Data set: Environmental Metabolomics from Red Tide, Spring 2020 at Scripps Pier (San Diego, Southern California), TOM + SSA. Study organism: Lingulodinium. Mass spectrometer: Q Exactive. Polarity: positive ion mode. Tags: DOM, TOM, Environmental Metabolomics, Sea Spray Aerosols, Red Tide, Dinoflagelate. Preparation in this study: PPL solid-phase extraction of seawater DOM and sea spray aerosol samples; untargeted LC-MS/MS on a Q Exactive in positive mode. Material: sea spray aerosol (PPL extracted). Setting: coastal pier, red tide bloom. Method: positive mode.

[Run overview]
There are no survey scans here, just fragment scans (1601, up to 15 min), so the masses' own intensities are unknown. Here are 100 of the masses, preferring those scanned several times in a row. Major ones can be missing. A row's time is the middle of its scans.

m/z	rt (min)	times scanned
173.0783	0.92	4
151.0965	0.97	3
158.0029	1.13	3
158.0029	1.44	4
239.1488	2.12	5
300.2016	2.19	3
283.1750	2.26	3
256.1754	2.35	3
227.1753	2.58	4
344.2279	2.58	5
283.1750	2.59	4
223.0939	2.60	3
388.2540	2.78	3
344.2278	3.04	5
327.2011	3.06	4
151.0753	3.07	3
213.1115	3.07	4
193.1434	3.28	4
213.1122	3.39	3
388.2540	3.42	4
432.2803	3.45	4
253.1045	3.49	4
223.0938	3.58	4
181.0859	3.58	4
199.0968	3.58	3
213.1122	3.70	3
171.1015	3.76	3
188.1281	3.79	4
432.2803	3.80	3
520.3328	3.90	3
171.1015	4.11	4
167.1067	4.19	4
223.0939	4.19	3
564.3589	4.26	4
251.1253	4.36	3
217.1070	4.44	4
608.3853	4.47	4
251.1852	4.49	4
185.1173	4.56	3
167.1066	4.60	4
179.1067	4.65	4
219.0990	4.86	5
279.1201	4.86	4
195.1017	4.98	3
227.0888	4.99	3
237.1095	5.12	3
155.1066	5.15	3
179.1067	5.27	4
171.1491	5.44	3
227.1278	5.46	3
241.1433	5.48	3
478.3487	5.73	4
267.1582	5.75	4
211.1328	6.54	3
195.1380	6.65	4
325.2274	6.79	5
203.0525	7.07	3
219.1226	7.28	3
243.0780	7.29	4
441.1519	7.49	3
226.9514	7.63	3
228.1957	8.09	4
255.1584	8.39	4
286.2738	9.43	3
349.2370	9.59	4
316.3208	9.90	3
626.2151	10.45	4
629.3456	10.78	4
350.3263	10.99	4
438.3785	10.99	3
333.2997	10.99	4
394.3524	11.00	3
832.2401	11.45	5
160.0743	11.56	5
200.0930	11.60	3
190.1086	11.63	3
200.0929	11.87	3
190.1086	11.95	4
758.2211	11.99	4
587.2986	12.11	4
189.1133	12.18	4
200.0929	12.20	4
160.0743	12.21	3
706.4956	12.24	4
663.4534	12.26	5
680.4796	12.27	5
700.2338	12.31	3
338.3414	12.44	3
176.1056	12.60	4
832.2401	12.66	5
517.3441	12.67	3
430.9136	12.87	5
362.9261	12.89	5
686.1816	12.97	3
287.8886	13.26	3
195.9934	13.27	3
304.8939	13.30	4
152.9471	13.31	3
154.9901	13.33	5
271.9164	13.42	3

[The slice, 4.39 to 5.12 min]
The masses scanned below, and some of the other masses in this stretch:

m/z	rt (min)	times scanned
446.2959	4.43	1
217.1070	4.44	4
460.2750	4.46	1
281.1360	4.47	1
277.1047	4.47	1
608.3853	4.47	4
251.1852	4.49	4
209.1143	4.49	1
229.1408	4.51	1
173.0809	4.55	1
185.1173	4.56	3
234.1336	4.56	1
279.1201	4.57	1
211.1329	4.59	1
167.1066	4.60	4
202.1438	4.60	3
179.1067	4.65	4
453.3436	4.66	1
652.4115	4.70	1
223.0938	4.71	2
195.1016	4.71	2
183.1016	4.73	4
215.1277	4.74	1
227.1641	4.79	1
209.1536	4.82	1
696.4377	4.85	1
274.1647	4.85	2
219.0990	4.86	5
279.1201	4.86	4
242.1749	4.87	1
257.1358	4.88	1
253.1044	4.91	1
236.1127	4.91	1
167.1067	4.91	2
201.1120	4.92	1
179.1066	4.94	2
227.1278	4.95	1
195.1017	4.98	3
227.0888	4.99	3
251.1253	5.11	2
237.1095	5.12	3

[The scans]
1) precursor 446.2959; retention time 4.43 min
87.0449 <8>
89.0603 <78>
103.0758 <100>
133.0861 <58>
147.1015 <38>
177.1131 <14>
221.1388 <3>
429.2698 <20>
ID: Assigned product ions: 133.0861 C6H13O3+, 103.0758 C5H11O2+, 89.0603 C4H9O2+. Likely formula C19H40O10 ([M+NH4]+, ion C19H44NO10+). Estimated probability 0.98.
Possible structures for C19H40O10 [M+NH4]+ (probability): 0.50 nonaethylene glycol monomethyl ether, COCCOCCOCCOCCOCCOCCOCCOCCOCCO | 0.50 something else

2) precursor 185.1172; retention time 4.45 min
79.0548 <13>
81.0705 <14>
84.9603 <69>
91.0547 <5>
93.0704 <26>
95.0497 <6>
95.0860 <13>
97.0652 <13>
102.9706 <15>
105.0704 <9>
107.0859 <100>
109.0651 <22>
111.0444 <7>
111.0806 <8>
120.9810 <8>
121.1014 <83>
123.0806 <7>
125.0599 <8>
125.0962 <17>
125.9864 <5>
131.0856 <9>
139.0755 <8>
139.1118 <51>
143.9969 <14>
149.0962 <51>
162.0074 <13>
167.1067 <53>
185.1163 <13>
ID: Likely formula C10H16O3 ([M+H]+, ion C10H17O3+). Estimated probability 0.85.
Possible structures for C10H16O3 [M+H]+ (probability): 0.08 CC(=O)CCCCC1CCC(=O)O1 (in silico) | 0.08 3-isopropenyl-6-oxoheptanoic acid, C=C(C)C(CCC(C)=O)CC(=O)O | 0.84 something else

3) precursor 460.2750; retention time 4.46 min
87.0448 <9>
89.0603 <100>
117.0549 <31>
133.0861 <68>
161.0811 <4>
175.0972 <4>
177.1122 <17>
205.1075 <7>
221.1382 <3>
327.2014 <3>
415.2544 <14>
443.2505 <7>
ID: Likely formula C19H38O11 ([M+NH4]+, ion C19H42NO11+). Estimated probability 0.94.
Possible structures for C19H38O11 [M+NH4]+ (probability): 0.18 O=COCCOCCOCCOCCOCCOCCOCCOCCOCCO (in silico) | 0.12 O=C(O)CCOCCOCCOCCOCCOCCOCCOCCOCCO | 0.70 something else

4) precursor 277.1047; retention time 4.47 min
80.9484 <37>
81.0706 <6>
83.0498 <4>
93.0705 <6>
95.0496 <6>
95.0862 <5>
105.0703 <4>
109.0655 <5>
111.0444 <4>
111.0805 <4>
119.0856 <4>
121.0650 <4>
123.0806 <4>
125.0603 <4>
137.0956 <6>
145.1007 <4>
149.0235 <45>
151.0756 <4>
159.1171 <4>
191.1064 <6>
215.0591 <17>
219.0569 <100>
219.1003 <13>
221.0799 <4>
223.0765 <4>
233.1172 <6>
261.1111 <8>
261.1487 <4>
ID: Assigned ions: 219.1003 C11H16NaO3+, 191.1064 C12H15O2+, 149.0235 C8H5O3+, 137.0956 C9H13O+, 95.0496 C6H7O+, 81.0706 C6H9+. Tentative composition C13H18NaO5+. Much of the strong signal is not assigned to this ion.

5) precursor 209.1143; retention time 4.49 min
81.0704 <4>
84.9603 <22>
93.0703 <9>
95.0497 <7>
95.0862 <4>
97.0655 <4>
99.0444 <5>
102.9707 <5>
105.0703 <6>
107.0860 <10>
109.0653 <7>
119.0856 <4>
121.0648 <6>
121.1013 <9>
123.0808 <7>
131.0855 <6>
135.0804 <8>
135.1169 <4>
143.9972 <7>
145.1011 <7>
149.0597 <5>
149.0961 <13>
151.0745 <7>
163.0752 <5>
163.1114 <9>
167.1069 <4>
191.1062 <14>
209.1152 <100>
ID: Tentative composition C10H18NaO3+. Possibly formed in the source. Estimated probability 0.89.

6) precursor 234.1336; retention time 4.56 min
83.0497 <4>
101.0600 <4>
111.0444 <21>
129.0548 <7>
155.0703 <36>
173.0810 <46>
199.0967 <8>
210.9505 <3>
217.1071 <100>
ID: Assigned product ions: 217.1071 C10H17O5+, 173.0810 C8H13O4+. The ion is C10H20NO5+. Estimated probability 1.00.

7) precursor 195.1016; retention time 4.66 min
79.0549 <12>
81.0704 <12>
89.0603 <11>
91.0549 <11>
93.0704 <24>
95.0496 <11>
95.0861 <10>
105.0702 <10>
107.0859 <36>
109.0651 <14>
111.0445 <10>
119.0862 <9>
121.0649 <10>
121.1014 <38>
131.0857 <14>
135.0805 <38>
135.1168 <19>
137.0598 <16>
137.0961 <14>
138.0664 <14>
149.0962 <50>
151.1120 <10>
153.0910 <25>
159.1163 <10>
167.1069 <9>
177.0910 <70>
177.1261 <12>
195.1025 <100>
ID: Peaks explained: 177.0910 C11H13O2+, 153.0910 C9H13O2+, 149.0962 C10H13O+, 135.0805 C9H11O+, 121.1014 C9H13+, 107.0859 C8H11+. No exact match. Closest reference: Terrecyclic Acid, C=C1C(=O)CC2C3CCC(C(=O)O)C12CC3(C)C ([M+H]+ 249.1485), shifted by -54.0470 (-C4H6). (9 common, 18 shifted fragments) That gives C11H14O3 ([M+H]+). The formula is firmer than the structure.

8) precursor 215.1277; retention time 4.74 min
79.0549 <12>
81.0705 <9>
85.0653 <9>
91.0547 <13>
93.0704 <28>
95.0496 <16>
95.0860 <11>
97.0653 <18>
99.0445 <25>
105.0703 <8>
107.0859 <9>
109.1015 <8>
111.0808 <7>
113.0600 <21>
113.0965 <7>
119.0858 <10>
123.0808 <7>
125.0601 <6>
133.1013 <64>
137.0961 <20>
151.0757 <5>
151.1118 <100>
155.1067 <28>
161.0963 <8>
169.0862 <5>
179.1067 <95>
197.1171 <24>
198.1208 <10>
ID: Peaks explained: 179.1067 C11H15O2+, 151.1118 C10H15O+, 133.1013 C10H13+. Tentatively the lipid FA 11:2;O2 (C11H18O4, [M+H]+). Estimated probability 0.58.

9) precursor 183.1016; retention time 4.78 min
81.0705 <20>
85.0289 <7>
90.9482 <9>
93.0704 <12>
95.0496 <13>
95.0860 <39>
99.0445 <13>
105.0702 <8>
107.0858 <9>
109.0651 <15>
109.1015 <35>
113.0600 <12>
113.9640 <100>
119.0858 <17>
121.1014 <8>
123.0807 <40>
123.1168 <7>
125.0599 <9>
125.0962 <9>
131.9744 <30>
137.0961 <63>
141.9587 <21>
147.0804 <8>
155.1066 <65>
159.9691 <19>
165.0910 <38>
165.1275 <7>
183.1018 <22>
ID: Assigned ions: 155.1066 C9H15O2+, 137.0961 C9H13O+, 123.0807 C8H11O+. Likely formula C10H14O3 ([M+H]+, ion C10H15O3+). Estimated probability 0.78.

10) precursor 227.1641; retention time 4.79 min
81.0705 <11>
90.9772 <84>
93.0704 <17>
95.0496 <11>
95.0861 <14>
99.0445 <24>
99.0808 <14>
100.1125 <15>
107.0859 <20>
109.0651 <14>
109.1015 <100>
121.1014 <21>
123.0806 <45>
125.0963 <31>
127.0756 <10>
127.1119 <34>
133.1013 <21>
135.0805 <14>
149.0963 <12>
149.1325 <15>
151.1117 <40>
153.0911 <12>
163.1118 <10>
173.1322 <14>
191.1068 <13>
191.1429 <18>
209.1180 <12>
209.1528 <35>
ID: Likely formula C13H22O3 ([M+H]+, ion C13H23O3+). Estimated probability 0.87.
Possible structures for C13H22O3 [M+H]+ (probability): 0.19 6,6-dimethyl-2,5,10-undecanetrione, CC(=O)CCCC(C)(C)C(=O)CCC(C)=O | 0.81 something else

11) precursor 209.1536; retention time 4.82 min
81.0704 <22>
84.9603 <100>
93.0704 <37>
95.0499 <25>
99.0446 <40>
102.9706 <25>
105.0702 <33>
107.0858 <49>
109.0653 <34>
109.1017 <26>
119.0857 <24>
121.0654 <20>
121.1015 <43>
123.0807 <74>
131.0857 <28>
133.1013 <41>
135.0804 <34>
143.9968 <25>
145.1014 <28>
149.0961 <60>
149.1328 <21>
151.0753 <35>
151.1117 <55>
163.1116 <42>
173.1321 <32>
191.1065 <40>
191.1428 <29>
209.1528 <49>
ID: Comes out with scan 10, and together they fit one molecule, C13H22O3, as [M+H]+ there and [M+H-H2O]+ here. That would make the ion C13H21O2+.
Possible structures for C13H20O2 [M+H]+ (probability): 0.10 CC(=O)C=CC12OC1(C)CCCC2(C)C | 0.06 CC(=O)C=CC1C(C)=CC(O)CC1(C)C | 0.84 something else

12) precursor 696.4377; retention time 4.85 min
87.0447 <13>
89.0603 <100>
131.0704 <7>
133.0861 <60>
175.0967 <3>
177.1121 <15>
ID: Assigned ions: 177.1121 C8H17O4+, 133.0861 C6H13O3+, 131.0704 C6H11O3+, 89.0603 C4H9O2+, 87.0447 C4H7O2+. [M+NH4]+ of C30H62O16, probably HO-PEG15-OH, OCCOCCOCCOCCOCCOCCOCCOCCOCCOCCOCCOCCOCCOCCOCCO. Estimated probability 0.89.
Possible structures for C30H62O16 [M+NH4]+ (probability): 0.89 HO-PEG15-OH, OCCOCCOCCOCCOCCOCCOCCOCCOCCOCCOCCOCCOCCOCCOCCO | 0.11 something else

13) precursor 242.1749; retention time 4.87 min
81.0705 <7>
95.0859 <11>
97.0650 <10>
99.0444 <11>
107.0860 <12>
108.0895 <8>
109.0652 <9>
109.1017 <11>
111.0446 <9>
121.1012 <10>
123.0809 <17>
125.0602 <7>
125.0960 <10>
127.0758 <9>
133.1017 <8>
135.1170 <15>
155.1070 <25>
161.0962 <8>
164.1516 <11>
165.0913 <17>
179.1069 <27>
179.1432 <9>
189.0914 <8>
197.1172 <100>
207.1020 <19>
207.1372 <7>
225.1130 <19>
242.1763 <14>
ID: Fragments: 197.1172 C11H17O3+, 179.1069 C11H15O2+. Likely formula C13H20O3 ([M+NH4]+, ion C13H24NO3+). Estimated probability 0.86.

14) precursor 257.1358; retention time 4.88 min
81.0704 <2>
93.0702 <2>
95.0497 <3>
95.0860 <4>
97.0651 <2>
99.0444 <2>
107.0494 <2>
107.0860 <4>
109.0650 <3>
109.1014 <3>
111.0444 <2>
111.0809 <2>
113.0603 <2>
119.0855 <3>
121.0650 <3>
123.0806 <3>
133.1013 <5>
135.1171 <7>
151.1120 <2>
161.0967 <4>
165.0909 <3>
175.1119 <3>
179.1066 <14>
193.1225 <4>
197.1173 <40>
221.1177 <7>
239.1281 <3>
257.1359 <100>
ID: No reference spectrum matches. Tentative formulas, best first: C11H22NaO5+, score 0.38. Fragments with one fitting formula: 133.1013 C10H13+, 119.0855 C9H11+, 107.0860 C8H11+, 95.0860 C7H11+, 93.0702 C7H9+.

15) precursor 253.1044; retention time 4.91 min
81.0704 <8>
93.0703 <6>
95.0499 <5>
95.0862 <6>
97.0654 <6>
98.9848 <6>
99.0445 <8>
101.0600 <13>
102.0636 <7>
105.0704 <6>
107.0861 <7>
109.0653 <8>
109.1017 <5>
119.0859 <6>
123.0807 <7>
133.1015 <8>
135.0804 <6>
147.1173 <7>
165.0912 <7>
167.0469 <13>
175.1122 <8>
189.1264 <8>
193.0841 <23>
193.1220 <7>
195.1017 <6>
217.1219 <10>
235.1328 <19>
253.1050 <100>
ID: Fragments: 193.0841 C9H14NaO3+, 101.0600 C5H9O2+. Likely formula C11H18O5 ([M+Na]+, ion C11H18NaO5+). Estimated probability 0.79.

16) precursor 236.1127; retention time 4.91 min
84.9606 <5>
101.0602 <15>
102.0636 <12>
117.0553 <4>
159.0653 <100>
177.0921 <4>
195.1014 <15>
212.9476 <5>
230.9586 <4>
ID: Fragments: 159.0653 C7H11O4+, 101.0602 C5H9O2+. [M+NH4]+ of C9H14O6, probably triacetin, CC(=O)OCC(COC(C)=O)OC(C)=O. Estimated probability 0.71.
Possible structures for C9H14O6 [M+NH4]+ (probability): 0.71 triacetin, CC(=O)OCC(COC(C)=O)OC(C)=O | 0.06 1,1-diacetyloxypropan-2-yl acetate, CC(=O)OC(C)C(OC(C)=O)OC(C)=O | 0.23 something else

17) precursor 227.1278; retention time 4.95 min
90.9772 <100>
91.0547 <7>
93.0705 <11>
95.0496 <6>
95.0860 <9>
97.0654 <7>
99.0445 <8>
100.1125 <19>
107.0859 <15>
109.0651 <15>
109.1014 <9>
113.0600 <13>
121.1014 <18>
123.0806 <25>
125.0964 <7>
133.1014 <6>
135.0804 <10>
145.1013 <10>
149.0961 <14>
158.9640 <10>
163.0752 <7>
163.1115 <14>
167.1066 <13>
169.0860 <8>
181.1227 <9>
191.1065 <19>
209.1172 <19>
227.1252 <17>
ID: Peaks explained: 209.1172 C12H17O3+, 191.1065 C12H15O2+, 123.0806 C8H11O+. Likely formula C12H18O4 ([M+H]+, ion C12H19O4+). Estimated probability 0.87.

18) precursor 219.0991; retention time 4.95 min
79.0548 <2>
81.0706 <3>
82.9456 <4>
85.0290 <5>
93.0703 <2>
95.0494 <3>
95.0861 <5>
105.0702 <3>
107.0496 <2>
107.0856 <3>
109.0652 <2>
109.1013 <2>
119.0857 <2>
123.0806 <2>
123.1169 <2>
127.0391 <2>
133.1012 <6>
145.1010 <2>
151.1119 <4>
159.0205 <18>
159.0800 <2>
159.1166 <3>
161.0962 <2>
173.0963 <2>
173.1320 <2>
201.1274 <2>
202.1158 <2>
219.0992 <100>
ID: The ion is C11H16NaO3+. This ion alone may not settle the call. Estimated probability 0.98.

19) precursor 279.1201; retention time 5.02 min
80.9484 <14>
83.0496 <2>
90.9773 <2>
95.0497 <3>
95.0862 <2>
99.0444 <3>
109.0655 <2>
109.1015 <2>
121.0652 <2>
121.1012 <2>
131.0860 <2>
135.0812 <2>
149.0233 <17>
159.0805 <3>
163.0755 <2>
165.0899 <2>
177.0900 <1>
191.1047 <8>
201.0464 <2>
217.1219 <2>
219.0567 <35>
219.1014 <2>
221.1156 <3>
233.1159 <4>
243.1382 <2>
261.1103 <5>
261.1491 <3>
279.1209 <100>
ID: The ion is C13H20NaO5+. This scan alone may not settle the call.

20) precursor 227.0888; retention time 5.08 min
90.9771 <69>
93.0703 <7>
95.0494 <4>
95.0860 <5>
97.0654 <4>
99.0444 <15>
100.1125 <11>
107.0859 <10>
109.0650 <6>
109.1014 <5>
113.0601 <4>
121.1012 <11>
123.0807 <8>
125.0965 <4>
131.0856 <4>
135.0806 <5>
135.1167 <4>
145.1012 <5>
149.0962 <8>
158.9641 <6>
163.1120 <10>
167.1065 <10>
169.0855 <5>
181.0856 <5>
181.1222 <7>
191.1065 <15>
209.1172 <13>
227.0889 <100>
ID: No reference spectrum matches. No formula scored well. Fragments with one fitting formula: 125.0965 C8H13O+, 113.0601 C6H9O2+, 99.0444 C5H7O2+, 97.0654 C6H9O+, 95.0860 C7H11+.

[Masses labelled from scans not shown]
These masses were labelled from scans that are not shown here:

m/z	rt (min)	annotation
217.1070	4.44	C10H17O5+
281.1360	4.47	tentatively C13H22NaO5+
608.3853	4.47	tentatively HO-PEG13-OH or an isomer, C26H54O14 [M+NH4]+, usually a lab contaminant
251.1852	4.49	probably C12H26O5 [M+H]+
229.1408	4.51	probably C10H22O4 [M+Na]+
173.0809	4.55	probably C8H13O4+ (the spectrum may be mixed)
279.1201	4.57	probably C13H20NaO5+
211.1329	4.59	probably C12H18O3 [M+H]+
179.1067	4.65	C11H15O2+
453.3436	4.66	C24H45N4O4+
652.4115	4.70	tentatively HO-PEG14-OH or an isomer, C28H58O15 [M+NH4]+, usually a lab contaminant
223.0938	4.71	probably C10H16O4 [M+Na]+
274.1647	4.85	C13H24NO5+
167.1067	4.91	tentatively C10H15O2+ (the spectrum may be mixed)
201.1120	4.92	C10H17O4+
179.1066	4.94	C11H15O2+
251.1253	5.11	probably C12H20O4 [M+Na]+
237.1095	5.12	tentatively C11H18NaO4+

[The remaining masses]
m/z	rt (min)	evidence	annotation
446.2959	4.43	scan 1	probably C19H40O10 [M+NH4]+
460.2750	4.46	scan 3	probably C19H38O11 [M+NH4]+, in a PEG-type series, so probably a contaminant
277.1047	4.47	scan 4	tentatively C13H18NaO5+ (the spectrum may be mixed)
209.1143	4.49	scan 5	tentatively C10H18NaO3+
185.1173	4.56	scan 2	probably C10H16O3 [M+H]+
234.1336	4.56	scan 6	C10H20NO5+
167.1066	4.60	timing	probably [M+H-H2O]+ of the molecule that gives 185.1173 (C10H16O3)
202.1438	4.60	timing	probably [M+NH4]+ of the molecule that gives 185.1173 (C10H16O3)
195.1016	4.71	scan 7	probably C11H14O3 [M+H]+
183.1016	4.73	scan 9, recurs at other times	probably C10H14O3 [M+H]+ (perhaps background, or a peak's tail)
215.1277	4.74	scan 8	tentatively FA 11:2;O2, C11H18O4 [M+H]+
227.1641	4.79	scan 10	probably C13H22O3 [M+H]+
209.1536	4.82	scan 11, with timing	probably [M+H-H2O]+ of the molecule that gives 227.1641 (C13H22O3)
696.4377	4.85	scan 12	likely HO-PEG15-OH, C30H62O16 [M+NH4]+, usually a lab contaminant
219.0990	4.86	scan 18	probably C11H16NaO3+
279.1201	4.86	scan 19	probably C13H20NaO5+
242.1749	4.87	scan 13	probably C13H20O3 [M+NH4]+
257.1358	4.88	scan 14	not assigned
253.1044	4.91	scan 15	probably C11H18O5 [M+Na]+
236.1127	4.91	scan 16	likely triacetin, C9H14O6 [M+NH4]+
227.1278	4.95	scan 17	probably C12H18O4 [M+H]+
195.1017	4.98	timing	probably [M+H-2H2O]+ of the molecule that gives 253.1044 (C11H18O5)
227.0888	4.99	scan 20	not assigned

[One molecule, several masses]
- At 4.56 min, 3 masses probably come from one molecule, C10H16O3: 185.1173 [M+H]+, 202.1438 [M+NH4]+ and 167.1066 [M+H-H2O]+.
- At 4.79 min, 2 masses probably come from one molecule, C13H22O3: 227.1641 [M+H]+ and 209.1536 [M+H-H2O]+.
- At 4.91 min, 2 masses probably come from one molecule, C11H18O5: 253.1044 [M+Na]+ and 195.1017 [M+H-2H2O]+.